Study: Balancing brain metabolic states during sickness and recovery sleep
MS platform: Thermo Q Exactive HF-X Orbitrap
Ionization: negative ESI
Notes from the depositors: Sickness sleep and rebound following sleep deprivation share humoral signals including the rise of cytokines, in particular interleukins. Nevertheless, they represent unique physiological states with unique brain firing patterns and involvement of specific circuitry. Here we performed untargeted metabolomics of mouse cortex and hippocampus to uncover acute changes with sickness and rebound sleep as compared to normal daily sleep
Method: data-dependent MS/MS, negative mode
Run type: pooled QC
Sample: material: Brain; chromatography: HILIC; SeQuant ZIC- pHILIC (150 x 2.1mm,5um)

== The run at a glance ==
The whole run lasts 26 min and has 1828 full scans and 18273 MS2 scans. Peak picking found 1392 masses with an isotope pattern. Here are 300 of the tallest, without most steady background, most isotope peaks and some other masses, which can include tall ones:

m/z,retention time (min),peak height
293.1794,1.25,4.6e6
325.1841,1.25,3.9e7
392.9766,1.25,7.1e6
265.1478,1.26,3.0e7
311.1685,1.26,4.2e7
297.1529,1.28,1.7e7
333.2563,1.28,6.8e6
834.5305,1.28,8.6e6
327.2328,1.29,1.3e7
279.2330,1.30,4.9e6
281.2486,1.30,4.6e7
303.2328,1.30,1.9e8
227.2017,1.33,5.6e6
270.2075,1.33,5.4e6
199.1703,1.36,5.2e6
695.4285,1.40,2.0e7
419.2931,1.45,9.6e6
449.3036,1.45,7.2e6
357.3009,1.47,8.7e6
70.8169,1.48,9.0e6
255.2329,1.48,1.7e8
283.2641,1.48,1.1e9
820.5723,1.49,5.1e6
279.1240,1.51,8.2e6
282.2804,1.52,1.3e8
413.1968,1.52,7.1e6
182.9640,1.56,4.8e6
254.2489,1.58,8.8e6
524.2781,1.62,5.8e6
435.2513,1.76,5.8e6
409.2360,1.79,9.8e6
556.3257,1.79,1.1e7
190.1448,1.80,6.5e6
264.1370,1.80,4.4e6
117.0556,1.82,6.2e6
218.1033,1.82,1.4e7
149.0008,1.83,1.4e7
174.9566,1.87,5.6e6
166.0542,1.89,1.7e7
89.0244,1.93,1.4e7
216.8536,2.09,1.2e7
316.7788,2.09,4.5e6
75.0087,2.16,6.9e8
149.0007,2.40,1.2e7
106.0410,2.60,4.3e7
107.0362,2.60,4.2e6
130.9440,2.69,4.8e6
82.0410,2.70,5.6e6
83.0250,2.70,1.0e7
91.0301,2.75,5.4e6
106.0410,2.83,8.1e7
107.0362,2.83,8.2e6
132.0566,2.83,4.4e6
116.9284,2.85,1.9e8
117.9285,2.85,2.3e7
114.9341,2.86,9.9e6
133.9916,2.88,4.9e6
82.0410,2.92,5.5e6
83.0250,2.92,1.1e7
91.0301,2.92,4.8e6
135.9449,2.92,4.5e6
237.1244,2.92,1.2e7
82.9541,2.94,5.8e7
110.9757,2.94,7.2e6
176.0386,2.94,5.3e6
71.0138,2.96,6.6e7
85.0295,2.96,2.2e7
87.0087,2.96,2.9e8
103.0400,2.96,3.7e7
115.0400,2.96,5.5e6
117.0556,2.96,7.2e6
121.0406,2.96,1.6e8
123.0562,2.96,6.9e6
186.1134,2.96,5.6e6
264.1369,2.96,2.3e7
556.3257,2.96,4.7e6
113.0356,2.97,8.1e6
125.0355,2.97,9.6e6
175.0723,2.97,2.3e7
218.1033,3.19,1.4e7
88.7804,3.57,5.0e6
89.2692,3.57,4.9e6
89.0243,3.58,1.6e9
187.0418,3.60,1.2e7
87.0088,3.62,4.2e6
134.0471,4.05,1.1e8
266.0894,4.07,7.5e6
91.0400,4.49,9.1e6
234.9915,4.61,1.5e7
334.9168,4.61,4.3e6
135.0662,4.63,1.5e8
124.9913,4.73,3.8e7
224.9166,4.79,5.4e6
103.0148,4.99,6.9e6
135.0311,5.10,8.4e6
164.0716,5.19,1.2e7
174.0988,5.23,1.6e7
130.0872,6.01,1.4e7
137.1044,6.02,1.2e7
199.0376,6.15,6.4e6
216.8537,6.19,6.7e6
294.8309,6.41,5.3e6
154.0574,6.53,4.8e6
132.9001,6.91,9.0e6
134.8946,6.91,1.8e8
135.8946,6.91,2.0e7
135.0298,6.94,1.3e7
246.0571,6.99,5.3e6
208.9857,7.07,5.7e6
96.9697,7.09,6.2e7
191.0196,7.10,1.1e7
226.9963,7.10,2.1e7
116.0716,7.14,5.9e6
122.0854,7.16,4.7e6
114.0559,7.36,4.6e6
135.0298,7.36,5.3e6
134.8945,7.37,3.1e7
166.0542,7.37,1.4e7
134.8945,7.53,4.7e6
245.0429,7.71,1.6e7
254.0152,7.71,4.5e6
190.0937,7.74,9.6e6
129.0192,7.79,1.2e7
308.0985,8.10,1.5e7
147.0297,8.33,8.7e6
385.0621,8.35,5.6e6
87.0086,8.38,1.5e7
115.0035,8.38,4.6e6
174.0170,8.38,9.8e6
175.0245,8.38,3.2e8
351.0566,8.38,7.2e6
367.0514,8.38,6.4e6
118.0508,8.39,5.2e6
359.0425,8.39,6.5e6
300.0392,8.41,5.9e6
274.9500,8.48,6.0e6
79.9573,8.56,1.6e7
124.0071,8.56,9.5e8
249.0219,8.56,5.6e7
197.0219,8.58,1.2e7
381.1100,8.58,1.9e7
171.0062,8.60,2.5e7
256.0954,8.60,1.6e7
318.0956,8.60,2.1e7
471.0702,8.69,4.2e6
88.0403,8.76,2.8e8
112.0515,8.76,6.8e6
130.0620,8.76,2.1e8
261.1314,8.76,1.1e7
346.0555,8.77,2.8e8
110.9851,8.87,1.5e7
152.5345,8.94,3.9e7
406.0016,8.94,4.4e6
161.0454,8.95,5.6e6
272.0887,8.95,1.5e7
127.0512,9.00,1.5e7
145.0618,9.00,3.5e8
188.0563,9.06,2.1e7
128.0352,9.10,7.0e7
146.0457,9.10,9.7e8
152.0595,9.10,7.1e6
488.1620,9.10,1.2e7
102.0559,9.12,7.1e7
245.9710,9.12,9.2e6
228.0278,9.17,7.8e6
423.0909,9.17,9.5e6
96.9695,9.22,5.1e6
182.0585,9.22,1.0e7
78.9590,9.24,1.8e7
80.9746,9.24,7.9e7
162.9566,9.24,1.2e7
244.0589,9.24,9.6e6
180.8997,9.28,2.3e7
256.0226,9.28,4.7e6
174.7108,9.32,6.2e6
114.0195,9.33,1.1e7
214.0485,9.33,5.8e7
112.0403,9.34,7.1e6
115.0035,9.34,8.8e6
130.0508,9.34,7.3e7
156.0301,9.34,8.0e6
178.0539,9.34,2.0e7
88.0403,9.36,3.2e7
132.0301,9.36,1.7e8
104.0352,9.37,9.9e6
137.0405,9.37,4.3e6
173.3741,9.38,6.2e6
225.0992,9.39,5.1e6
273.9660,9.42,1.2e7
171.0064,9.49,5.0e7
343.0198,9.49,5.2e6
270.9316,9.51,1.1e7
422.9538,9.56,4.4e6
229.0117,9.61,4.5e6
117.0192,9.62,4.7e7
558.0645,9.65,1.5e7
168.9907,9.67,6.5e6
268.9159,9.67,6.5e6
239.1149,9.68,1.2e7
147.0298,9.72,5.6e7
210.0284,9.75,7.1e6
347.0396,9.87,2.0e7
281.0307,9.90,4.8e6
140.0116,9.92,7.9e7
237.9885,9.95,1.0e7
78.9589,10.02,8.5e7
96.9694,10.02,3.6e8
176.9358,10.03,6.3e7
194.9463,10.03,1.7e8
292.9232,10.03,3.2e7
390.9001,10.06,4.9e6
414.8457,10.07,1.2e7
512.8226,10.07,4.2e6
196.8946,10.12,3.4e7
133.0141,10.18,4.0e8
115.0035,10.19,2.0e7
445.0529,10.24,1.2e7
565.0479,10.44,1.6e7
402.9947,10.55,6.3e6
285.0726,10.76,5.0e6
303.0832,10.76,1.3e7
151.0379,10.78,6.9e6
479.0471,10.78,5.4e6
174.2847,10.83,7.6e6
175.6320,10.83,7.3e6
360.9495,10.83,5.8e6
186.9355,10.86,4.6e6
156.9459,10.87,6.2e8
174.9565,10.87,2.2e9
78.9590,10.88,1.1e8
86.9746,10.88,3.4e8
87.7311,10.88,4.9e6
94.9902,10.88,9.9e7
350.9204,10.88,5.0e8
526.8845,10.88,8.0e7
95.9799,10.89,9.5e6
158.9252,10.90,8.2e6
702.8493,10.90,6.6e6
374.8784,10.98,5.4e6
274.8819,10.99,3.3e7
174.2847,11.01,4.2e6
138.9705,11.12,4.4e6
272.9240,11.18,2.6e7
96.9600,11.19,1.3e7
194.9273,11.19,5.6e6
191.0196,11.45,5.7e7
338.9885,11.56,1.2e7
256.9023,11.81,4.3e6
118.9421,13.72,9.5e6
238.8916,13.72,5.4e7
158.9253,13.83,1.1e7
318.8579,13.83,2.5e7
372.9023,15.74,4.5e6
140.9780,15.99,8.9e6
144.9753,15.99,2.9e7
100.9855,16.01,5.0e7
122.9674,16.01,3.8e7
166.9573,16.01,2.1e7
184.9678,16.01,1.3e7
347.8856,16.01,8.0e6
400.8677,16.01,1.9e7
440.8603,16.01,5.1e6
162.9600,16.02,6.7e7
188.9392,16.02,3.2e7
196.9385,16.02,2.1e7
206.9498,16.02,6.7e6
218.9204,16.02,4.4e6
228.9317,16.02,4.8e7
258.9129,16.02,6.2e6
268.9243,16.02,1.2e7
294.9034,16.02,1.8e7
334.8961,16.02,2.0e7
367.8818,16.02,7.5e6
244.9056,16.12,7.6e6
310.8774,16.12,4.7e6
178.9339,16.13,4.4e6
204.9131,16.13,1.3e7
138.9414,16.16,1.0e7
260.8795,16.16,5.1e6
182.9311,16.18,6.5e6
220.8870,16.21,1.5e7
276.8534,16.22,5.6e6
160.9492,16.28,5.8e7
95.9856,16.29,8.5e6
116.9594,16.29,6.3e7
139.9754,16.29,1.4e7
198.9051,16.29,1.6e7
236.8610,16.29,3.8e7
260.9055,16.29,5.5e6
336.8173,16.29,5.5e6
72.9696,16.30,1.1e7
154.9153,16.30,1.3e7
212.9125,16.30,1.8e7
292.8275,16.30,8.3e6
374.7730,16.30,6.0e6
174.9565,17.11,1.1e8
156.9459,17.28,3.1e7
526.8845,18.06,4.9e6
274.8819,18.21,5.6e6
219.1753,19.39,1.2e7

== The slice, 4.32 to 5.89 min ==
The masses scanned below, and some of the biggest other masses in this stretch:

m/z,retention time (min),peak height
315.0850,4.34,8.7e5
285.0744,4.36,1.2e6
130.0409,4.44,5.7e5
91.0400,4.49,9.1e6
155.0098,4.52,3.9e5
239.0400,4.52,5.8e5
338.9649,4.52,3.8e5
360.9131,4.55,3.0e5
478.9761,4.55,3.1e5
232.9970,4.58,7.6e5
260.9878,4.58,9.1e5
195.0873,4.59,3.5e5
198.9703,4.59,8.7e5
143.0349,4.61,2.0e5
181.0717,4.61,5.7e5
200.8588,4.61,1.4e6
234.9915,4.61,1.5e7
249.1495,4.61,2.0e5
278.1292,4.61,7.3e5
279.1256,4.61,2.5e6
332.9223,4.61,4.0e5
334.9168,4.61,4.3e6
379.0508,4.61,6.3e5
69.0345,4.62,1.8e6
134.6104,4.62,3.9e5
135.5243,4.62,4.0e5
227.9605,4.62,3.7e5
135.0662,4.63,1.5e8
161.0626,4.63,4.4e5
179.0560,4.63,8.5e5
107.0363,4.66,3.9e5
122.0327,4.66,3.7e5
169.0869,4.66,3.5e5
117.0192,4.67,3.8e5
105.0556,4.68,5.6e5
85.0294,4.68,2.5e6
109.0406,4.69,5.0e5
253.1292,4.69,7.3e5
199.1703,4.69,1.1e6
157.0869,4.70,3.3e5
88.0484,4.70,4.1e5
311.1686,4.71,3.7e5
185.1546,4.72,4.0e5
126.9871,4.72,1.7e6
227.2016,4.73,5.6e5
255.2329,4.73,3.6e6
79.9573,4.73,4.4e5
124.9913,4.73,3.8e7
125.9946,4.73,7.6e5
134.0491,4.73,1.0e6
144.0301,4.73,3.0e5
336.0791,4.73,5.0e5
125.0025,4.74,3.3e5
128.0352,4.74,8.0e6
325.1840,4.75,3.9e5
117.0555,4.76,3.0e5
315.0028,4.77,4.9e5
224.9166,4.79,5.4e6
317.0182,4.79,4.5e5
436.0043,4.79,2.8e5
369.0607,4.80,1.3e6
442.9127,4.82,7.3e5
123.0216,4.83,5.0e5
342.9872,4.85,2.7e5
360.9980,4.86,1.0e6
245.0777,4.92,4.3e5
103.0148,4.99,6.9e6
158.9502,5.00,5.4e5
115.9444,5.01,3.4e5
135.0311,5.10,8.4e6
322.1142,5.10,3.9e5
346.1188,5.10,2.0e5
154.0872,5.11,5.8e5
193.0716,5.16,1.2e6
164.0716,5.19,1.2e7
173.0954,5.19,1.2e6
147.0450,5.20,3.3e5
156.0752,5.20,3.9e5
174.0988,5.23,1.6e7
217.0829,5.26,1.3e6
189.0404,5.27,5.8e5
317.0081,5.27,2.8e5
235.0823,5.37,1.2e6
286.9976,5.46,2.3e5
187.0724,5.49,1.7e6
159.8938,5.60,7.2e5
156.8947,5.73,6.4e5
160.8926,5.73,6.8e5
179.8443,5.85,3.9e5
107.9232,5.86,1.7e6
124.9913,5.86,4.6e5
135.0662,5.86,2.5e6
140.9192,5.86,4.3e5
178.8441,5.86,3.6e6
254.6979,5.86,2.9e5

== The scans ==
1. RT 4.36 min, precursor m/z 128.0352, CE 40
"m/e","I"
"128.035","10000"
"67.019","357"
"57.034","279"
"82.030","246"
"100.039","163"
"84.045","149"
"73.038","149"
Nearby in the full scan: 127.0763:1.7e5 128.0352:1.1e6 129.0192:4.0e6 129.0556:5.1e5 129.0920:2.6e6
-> Composition C5H6NO3-; not identified further. Estimated probability 1.00.
Peaks: m/z 57.034 C3H5O- loss of C2HNO2; m/z 67.019 C4H3O- loss of CH3NO2; m/z 82.030 C4H4NO- loss of CH2O2; m/z 84.045 C4H6NO- loss of CO2; m/z 128.035 C5H6NO3- precursor

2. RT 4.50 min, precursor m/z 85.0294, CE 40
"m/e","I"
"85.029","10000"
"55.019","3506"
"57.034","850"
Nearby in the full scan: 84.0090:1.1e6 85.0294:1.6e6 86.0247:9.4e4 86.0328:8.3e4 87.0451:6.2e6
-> Likely formula C4H6O2 ([M-H]-, ion C4H5O2-). Estimated probability 0.99.
Ranked candidates for C4H6O2 [M-H]-: 12% Methacrylic acid, C=C(C)C(=O)O; 12% 1,4-Butynediol, OCC#CCO; 12% Crotonic acid, CC=CC(=O)O; 7% buta-2,3-diene-1,2-diol, C=C=C(O)CO; 5% Cyclopropane carboxylic acid, O=C(O)C1CC1; 52% something else
Peaks: m/z 55.019 C3H3O- loss of CH2O; m/z 57.034 C3H5O- loss of CO; m/z 85.029 C4H5O2- precursor

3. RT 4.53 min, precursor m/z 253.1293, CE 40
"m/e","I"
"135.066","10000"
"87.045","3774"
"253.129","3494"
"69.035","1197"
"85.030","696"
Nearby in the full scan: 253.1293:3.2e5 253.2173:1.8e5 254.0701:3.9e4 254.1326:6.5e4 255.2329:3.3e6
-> Likely formula C10H22O7 ([M-H]-, ion C10H21O7-). Estimated probability 0.92.
Ranked candidates for C10H22O7 [M-H]-: 37% Dipentaerythritol, OCC(CO)(CO)COCC(CO)(CO)CO; 63% something else
Peaks: m/z 69.035 C4H5O-; m/z 85.030 C4H5O2-; m/z 87.045 C4H7O2- loss of C6H14O5; m/z 135.066 C5H11O4- loss of C5H10O3; m/z 253.129 C10H21O7- precursor

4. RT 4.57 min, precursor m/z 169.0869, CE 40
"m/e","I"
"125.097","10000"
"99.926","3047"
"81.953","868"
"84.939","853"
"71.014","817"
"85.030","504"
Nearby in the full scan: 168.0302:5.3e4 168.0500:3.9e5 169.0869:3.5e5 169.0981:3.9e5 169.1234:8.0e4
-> Likely formula C9H14O3 ([M-H]-, ion C9H13O3-). Estimated probability 0.93.
Ranked candidates for C9H14O3 [M-H]-: 10% 2,2-dimethyl-4-oxocyclohexane-1-carboxylic acid, CC1(C)CC(=O)CCC1C(=O)O; 6% CC(=O)C1CC(C(=O)O)C1(C)C; 5% 3,3-dimethyl-4-oxocyclohexane-1-carboxylic acid, CC1(C)CC(C(=O)O)CCC1=O; 3% 1-methyl-2-oxabicyclo[2.2.2]octane-3-carboxylic acid, CC12CCC(CC1)C(C(=O)O)O2; 3% 3-formyl-2,2-dimethylcyclopentane-1-carboxylic acid, CC1(C)C(C=O)CCC1C(=O)O; 73% something else
Peaks: m/z 71.014 C3H3O2- loss of C6H10O; m/z 85.030 C4H5O2- loss of C5H8O; m/z 125.097 C8H13O- loss of CO2

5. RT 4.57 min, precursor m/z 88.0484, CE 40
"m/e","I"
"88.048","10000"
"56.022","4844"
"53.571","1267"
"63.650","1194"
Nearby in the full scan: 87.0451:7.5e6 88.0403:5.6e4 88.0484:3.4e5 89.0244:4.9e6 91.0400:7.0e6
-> Composition C4H7O2-; not identified further. What was isolated is the M+1 isotope of that ion.

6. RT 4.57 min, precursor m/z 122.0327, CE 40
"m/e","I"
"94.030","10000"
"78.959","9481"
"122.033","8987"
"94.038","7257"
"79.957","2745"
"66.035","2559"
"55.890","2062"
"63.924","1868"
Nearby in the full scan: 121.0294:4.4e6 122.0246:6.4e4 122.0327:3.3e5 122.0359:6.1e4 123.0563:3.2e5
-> Losses from the precursor: CO to 94.038.

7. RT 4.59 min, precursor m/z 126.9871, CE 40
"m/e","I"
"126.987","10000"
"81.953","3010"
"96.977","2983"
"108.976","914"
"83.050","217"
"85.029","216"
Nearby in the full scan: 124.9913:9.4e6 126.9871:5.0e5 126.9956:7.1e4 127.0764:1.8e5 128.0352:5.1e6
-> Likely inorganic or metal-containing ion. Estimated probability 0.80.

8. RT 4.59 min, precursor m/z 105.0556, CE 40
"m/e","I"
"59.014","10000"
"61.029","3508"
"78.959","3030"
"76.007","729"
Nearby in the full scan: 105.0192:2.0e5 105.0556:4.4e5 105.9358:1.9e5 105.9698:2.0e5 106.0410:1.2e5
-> [M-H]- of C4H10O3; a weak lead is Diethylene glycol, OCCOCCO or something close to it. Estimated probability 0.51.
Ranked candidates for C4H10O3 [M-H]-: 50% Diethylene glycol, OCCOCCO; 50% something else
Peaks: m/z 59.014 C2H3O2- loss of C2H6O; m/z 61.029 C2H5O2- loss of C2H4O

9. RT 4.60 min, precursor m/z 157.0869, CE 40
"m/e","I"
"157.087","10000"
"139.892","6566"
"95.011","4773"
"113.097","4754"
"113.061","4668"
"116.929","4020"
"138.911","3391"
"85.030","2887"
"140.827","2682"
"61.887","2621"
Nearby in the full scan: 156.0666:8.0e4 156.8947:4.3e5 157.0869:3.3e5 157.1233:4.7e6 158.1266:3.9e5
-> Best ion formula, uncertain: C8H13O3-. The spectrum may be mixed.

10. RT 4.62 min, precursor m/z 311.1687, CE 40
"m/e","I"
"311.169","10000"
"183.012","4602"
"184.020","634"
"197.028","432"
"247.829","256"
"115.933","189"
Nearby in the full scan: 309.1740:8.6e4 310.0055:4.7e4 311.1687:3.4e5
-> Composition C17H27O3S-; not identified further. Estimated probability 1.00. Likely class: Benzene and substituted derivatives.
Peaks: m/z 183.012 C8H7O3S- loss of C9H20; m/z 184.020 C8H8O3S-•; m/z 197.028 C9H9O3S- loss of C8H18; m/z 311.169 C17H27O3S- precursor

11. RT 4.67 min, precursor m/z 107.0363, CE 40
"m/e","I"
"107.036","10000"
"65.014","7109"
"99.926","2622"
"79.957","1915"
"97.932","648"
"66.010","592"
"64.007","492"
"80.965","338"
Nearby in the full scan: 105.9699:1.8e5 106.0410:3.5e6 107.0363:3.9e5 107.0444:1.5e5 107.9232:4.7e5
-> Likely formula C4H4N4 ([M-H]-, ion C4H3N4-). Estimated probability 0.96.
Peaks: m/z 65.014 C3HN2- loss of CH2N2; m/z 107.036 C4H3N4- precursor

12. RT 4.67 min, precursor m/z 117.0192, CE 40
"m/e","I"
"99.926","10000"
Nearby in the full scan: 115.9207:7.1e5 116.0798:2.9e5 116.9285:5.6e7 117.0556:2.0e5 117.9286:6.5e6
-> Composition C4H5O4-; not identified further. The spectrum may be mixed.

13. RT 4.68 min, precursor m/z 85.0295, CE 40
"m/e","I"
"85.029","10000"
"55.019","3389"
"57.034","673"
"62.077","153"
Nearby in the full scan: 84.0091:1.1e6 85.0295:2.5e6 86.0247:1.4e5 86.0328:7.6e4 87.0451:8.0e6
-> Likely formula C4H6O2 ([M-H]-, ion C4H5O2-). Estimated probability 0.99.
Ranked candidates for C4H6O2 [M-H]-: 12% Methacrylic acid, C=C(C)C(=O)O; 12% 1,4-Butynediol, OCC#CCO; 12% Crotonic acid, CC=CC(=O)O; 7% buta-2,3-diene-1,2-diol, C=C=C(O)CO; 5% Cyclopropane carboxylic acid, O=C(O)C1CC1; 52% something else
Peaks: m/z 55.019 C3H3O- loss of CH2O; m/z 57.034 C3H5O- loss of CO; m/z 85.029 C4H5O2- precursor

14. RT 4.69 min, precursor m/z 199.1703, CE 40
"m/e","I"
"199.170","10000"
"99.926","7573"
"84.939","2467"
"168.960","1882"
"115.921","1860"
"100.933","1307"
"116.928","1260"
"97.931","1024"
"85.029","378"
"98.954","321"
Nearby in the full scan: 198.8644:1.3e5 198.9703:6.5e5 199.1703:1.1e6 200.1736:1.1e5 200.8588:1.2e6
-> Composition C12H23O2-; not identified further. Much of the strong signal is not assigned to this ion.

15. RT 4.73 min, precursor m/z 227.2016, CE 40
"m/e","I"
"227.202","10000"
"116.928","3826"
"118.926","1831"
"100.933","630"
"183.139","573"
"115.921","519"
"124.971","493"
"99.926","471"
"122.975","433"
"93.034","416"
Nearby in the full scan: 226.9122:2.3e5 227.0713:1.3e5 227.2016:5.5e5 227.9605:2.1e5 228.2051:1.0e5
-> Likely formula C14H28O2 ([M-H]-, ion C14H27O2-). The spectrum may be mixed.

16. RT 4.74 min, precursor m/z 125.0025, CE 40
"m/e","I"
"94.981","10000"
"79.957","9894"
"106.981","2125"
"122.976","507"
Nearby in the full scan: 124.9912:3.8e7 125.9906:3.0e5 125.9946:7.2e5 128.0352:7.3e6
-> Likely formula CH6N2O3S ([M-H]-, ion CH5N2O3S-). The spectrum may be mixed.

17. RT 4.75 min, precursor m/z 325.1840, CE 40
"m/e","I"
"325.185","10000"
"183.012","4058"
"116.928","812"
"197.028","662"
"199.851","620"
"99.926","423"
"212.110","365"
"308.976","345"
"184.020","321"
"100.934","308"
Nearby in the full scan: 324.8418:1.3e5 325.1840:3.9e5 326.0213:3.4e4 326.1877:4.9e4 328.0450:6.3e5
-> Likely formula C18H30O3S ([M-H]-, ion C18H29O3S-). Estimated probability 0.92.
Ranked candidates for C18H30O3S [M-H]-: 13% 4-dodecan-3-ylbenzenesulfonic acid, CCCCCCCCCC(CC)c1ccc(S(=O)(=O)O)cc1; 7% 4-dodecan-6-ylbenzenesulfonic acid, CCCCCCC(CCCCC)c1ccc(S(=O)(=O)O)cc1; 5% 3-dodecan-3-ylbenzenesulfonic acid, CCCCCCCCCC(CC)c1cccc(S(=O)(=O)O)c1; 5% 4-dodecan-2-ylbenzenesulfonic acid, CCCCCCCCCCC(C)c1ccc(S(=O)(=O)O)cc1; 70% something else
Peaks: m/z 183.012 C8H7O3S- loss of C10H22; m/z 197.028 C9H9O3S- loss of C9H20; m/z 325.185 C18H29O3S- precursor

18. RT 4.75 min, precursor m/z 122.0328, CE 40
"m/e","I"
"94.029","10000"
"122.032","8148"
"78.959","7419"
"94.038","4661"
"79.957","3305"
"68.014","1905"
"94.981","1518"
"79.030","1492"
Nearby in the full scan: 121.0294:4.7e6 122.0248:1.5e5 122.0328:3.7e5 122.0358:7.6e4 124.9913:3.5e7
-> Losses from the precursor: CO to 94.038.

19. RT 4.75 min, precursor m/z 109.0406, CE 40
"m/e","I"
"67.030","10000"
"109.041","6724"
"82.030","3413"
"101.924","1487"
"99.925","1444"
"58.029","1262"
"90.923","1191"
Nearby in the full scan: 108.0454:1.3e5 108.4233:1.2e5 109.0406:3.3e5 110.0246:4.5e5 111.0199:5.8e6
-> Likely formula C5H6N2O ([M-H]-, ion C5H5N2O-). Estimated probability 0.96.
Ranked candidates for C5H6N2O [M-H]-: 30% N-[(Z)-2-cyanoethenyl]acetamide, CC(=O)NC=CC#N; 12% N-(1-cyanoethenyl)acetamide, C=C(C#N)NC(C)=O; 4% 1-Acetylimidazole, CC(=O)n1ccnc1; 54% something else
Peaks: m/z 67.030 C3H3N2- loss of C2H2O; m/z 82.030 C4H4NO- loss of HCN; m/z 109.041 C5H5N2O- precursor

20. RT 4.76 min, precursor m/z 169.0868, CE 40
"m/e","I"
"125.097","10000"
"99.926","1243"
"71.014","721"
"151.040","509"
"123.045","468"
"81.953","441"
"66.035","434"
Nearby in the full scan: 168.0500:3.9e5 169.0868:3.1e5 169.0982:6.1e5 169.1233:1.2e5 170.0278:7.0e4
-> Likely formula C9H14O3 ([M-H]-, ion C9H13O3-). Estimated probability 0.93.
Ranked candidates for C9H14O3 [M-H]-: 10% 2,2-dimethyl-4-oxocyclohexane-1-carboxylic acid, CC1(C)CC(=O)CCC1C(=O)O; 6% CC(=O)C1CC(C(=O)O)C1(C)C; 5% 3,3-dimethyl-4-oxocyclohexane-1-carboxylic acid, CC1(C)CC(C(=O)O)CCC1=O; 3% 1-methyl-2-oxabicyclo[2.2.2]octane-3-carboxylic acid, CC12CCC(CC1)C(C(=O)O)O2; 3% 3-formyl-2,2-dimethylcyclopentane-1-carboxylic acid, CC1(C)C(C=O)CCC1C(=O)O; 73% something else
Peaks: m/z 71.014 C3H3O2- loss of C6H10O; m/z 123.045 C7H7O2- loss of C2H6O; m/z 125.097 C8H13O- loss of CO2

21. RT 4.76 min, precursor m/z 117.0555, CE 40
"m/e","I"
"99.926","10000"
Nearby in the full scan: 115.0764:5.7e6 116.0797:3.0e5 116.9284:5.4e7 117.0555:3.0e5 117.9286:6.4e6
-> Best ion formula, uncertain: C5H9O3-. Another ion of the same compound would help confirm this. The spectrum may be mixed.

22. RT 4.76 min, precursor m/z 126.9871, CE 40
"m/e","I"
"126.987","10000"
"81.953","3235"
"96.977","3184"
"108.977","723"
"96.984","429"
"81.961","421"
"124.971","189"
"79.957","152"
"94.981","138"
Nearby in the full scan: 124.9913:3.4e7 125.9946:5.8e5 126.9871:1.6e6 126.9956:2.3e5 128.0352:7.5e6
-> Likely inorganic or metal-containing ion. Estimated probability 0.80.

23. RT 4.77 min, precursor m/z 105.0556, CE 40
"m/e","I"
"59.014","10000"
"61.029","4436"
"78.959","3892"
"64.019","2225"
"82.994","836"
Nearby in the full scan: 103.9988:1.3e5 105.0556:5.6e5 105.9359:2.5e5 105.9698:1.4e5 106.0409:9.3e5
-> Losses from the precursor: C2H6O to 59.014.

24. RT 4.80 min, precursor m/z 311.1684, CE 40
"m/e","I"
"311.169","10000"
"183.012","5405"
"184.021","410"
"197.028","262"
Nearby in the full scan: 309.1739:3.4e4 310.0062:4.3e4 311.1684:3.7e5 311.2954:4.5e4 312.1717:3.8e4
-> Likely formula C17H28O3S ([M-H]-, ion C17H27O3S-). Estimated probability 0.99.
Ranked candidates for C17H28O3S [M-H]-: 13% 4-undecan-3-ylbenzenesulfonic acid, CCCCCCCCC(CC)c1ccc(S(=O)(=O)O)cc1; 11% 4-undecan-6-ylbenzenesulfonic acid, CCCCCC(CCCCC)c1ccc(S(=O)(=O)O)cc1; 7% C11-LAS, CCCCCCC(CCCC)c1ccc(S(=O)(=O)O)cc1; 7% 4-undecan-2-ylbenzenesulfonic acid, CCCCCCCCCC(C)c1ccc(S(=O)(=O)O)cc1; 62% something else
Peaks: m/z 183.012 C8H7O3S- loss of C9H20; m/z 197.028 C9H9O3S- loss of C8H18; m/z 311.169 C17H27O3S- precursor

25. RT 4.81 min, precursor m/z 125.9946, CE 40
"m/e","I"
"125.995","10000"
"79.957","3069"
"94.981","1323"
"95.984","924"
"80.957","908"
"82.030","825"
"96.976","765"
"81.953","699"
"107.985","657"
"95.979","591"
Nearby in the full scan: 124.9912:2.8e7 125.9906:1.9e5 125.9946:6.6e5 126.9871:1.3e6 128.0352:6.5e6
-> Composition C2H5O4S-; not identified further. What was isolated is the M+1 isotope of that ion.

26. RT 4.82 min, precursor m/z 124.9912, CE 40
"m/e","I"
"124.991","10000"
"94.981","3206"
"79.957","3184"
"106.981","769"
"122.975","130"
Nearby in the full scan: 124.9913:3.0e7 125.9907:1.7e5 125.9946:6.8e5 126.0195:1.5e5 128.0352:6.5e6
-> Likely Isethionic acid, O=S(=O)(O)CCO (C2H6O4S, [M-H]-). Estimated probability 0.88.
Ranked candidates for C2H6O4S [M-H]-: 88% Isethionic acid, O=S(=O)(O)CCO; 12% something else
Peaks: m/z 94.981 CH3O3S- loss of CH2O; m/z 106.981 C2H3O3S- loss of H2O; m/z 124.991 C2H5O4S- precursor

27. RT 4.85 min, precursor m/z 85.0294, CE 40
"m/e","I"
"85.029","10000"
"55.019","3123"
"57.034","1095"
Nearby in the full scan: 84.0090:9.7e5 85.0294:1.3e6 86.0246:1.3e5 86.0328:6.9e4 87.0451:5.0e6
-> Likely formula C4H6O2 ([M-H]-, ion C4H5O2-). Estimated probability 0.99.
Ranked candidates for C4H6O2 [M-H]-: 24% Methacrylic acid, C=C(C)C(=O)O; 17% 1,4-Butynediol, OCC#CCO; 12% Crotonic acid, CC=CC(=O)O; 7% buta-2,3-diene-1,2-diol, C=C=C(O)CO; 5% Cyclopropane carboxylic acid, O=C(O)C1CC1; 35% something else
Peaks: m/z 55.019 C3H3O- loss of CH2O; m/z 57.034 C3H5O- loss of CO; m/z 85.029 C4H5O2- precursor

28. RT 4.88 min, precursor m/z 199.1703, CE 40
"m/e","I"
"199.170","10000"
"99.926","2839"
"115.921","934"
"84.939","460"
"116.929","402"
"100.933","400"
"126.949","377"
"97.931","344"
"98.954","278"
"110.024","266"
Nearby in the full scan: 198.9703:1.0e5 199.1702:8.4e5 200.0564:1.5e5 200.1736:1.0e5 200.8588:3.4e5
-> Composition C12H23O2-; not identified further.

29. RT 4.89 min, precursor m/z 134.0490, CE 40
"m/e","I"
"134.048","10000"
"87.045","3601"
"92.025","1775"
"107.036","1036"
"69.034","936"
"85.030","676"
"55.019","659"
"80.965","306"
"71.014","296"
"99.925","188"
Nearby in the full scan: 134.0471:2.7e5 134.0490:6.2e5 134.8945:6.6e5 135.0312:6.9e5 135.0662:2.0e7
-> Unknown.

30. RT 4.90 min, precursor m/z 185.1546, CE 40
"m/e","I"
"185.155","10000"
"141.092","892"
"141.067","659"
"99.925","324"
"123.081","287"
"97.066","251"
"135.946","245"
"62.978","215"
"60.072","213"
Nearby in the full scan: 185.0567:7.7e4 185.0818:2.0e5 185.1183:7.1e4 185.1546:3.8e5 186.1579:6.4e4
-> Likely formula C11H22O2 ([M-H]-, ion C11H21O2-).

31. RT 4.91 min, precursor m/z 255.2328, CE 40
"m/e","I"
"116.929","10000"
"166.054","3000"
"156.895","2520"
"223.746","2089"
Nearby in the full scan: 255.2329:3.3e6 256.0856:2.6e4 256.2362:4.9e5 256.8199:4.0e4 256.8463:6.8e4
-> Composition C16H31O2-; not identified further. Much of the strong signal is not assigned to this ion.

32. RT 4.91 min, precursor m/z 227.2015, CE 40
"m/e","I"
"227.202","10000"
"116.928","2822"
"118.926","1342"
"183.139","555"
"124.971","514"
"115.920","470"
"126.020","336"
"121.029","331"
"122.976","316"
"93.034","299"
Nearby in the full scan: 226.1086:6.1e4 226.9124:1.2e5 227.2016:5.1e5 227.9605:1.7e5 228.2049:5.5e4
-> Likely formula C14H28O2 ([M-H]-, ion C14H27O2-).

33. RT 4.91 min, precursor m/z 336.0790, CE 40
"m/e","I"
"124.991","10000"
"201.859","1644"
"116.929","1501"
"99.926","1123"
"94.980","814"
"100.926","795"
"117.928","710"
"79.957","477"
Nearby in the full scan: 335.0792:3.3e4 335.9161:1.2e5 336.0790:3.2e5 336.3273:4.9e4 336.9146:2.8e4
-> Ranked ion formulas (unconfirmed): C11H19N3O5PS- 0.09.

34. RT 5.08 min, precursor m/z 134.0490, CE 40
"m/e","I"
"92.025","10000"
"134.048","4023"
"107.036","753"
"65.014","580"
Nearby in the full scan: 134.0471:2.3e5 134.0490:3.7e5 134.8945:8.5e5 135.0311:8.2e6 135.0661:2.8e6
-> Composition C5H4N5-; not identified further. Estimated probability 0.92.
Peaks: m/z 65.014 C3HN2- loss of C2H3N3; m/z 92.025 C4H2N3- loss of CH2N2; m/z 107.036 C4H3N4- loss of HCN; m/z 134.048 C5H4N5- precursor

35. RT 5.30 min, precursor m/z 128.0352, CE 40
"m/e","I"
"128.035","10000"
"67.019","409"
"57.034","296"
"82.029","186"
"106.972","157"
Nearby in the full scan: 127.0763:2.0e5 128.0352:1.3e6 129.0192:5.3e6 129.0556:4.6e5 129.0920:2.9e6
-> Composition C5H6NO3-; not identified further. Estimated probability 1.00.
Peaks: m/z 57.034 C3H5O- loss of C2HNO2; m/z 67.019 C4H3O- loss of CH3NO2; m/z 82.029 C4H4NO- loss of CH2O2; m/z 128.035 C5H6NO3- precursor

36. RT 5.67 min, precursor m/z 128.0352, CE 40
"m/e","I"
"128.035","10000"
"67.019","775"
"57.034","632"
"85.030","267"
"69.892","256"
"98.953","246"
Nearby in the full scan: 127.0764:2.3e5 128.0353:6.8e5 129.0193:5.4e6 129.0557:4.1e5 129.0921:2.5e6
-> Composition C5H6NO3-; not identified further. Estimated probability 1.00.
Peaks: m/z 57.034 C3H5O- loss of C2HNO2; m/z 67.019 C4H3O- loss of CH3NO2; m/z 85.030 C4H5O2- loss of HNCO; m/z 128.035 C5H6NO3- precursor

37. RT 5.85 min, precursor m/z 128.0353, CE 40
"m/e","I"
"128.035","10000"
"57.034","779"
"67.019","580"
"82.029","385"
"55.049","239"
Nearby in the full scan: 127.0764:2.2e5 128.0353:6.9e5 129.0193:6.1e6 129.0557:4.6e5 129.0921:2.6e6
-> Composition C5H6NO3-; not identified further. Estimated probability 1.00.
Peaks: m/z 57.034 C3H5O- loss of C2HNO2; m/z 67.019 C4H3O- loss of CH3NO2; m/z 82.029 C4H4NO- loss of CH2O2; m/z 128.035 C5H6NO3- precursor

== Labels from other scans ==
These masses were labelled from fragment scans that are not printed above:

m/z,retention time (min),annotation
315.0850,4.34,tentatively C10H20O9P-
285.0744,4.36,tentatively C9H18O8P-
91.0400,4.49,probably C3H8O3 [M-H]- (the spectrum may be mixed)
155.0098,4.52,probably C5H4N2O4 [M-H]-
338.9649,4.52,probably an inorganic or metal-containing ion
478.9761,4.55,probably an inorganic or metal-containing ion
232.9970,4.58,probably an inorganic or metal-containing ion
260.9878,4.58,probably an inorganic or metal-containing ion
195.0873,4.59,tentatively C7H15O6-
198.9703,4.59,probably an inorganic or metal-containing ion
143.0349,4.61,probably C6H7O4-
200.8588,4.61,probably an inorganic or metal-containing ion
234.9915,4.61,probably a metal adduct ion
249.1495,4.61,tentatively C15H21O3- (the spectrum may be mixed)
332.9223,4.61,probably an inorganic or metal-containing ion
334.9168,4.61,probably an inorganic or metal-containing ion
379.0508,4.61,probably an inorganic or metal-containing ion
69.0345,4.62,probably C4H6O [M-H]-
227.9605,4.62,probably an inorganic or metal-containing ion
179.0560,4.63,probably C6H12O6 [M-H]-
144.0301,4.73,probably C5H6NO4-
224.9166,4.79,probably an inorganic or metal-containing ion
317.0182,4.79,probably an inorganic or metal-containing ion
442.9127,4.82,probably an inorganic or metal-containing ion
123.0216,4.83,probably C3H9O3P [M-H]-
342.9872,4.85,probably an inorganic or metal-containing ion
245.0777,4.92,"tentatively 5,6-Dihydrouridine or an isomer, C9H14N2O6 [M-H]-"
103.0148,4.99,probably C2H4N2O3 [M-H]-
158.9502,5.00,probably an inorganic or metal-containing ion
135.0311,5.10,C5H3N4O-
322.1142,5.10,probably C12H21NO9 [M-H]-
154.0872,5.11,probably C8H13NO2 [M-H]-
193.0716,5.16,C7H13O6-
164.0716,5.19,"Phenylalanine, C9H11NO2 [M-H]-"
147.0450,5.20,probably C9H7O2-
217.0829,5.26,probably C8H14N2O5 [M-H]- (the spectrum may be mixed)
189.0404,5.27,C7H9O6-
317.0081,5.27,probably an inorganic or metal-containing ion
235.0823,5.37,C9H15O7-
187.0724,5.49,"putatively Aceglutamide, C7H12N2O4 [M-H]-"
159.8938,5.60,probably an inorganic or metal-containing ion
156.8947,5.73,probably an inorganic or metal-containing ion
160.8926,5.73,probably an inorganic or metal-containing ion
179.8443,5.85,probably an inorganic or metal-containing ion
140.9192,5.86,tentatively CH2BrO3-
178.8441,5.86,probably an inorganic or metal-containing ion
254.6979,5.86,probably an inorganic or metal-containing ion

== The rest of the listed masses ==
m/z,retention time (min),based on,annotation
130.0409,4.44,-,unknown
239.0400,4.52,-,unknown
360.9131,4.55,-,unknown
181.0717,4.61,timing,probably [M+HCOO]- of the molecule that gives 195.0873 (tentatively C5H12O4)
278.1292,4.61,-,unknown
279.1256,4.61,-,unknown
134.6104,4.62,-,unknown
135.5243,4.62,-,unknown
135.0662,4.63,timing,probably [M-H]- of the molecule that gives 195.0873 (tentatively C5H12O4)
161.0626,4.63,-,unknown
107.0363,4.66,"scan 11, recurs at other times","probably C4H4N4 [M-H]- (perhaps background, or a peak's tail)"
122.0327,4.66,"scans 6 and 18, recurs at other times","unknown (perhaps background, or a peak's tail)"
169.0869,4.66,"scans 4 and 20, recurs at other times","probably C9H14O3 [M-H]- (perhaps background, or a peak's tail)"
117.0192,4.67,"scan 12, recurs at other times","probably C4H5O4- (the spectrum may be mixed) (perhaps background, or a peak's tail)"
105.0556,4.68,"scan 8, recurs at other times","tentatively Diethylene glycol or an isomer, C4H10O3 [M-H]-, usually a lab contaminant (perhaps background, or a peak's tail)"
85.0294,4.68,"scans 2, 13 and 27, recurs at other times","probably C4H6O2 [M-H]- (perhaps background, or a peak's tail)"
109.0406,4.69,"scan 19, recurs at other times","probably C5H6N2O [M-H]- (perhaps background, or a peak's tail)"
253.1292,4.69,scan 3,probably C10H22O7 [M-H]-
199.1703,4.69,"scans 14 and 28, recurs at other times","probably C12H23O2- (the spectrum may be mixed) (perhaps background, or a peak's tail)"
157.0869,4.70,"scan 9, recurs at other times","tentatively C8H13O3- (the spectrum may be mixed) (perhaps background, or a peak's tail)"
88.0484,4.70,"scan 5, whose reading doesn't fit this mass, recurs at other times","unknown (perhaps background, or a peak's tail)"
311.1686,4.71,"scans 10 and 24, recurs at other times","probably C17H28O3S [M-H]- (perhaps background, or a peak's tail)"
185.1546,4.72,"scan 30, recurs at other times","probably C11H22O2 [M-H]- (perhaps background, or a peak's tail)"
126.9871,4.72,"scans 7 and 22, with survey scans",probably an isotope peak of 124.9913
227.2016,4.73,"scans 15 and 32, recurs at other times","probably C14H28O2 [M-H]- (the spectrum may be mixed) (perhaps background, or a peak's tail)"
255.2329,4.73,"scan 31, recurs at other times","probably C16H31O2- (the spectrum may be mixed) (perhaps background, or a peak's tail)"
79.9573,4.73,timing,probably an in-source fragment of the molecule that gives 124.9913 (likely Isethionic acid)
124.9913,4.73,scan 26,"likely Isethionic acid, C2H6O4S [M-H]-"
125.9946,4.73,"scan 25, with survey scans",probably an isotope peak of 124.9913
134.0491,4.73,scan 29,unknown
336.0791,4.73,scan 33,unknown
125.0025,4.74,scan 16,probably CH6N2O3S [M-H]- (the spectrum may be mixed)
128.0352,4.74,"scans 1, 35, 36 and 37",C5H6NO3-
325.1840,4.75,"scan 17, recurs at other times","probably C18H30O3S [M-H]- (perhaps background, or a peak's tail)"
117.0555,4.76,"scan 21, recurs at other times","tentatively C5H9O3- (the spectrum may be mixed) (perhaps background, or a peak's tail)"
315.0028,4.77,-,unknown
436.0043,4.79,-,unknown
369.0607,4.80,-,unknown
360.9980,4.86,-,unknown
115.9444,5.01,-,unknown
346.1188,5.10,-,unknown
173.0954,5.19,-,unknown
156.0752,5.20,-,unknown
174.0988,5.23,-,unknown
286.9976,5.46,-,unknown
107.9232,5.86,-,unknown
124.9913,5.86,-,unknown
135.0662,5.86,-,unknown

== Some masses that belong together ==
- At 4.59 min, 3 masses probably come from one molecule, C5H12O4: 195.0873 [M+CH3COO]-, 135.0662 [M-H]- and 181.0717 [M+HCOO]-.
- At 4.73 min, 2 masses probably come from one molecule, likely Isethionic acid (C2H6O4S): 124.9913 [M-H]- and 79.9573 fragment.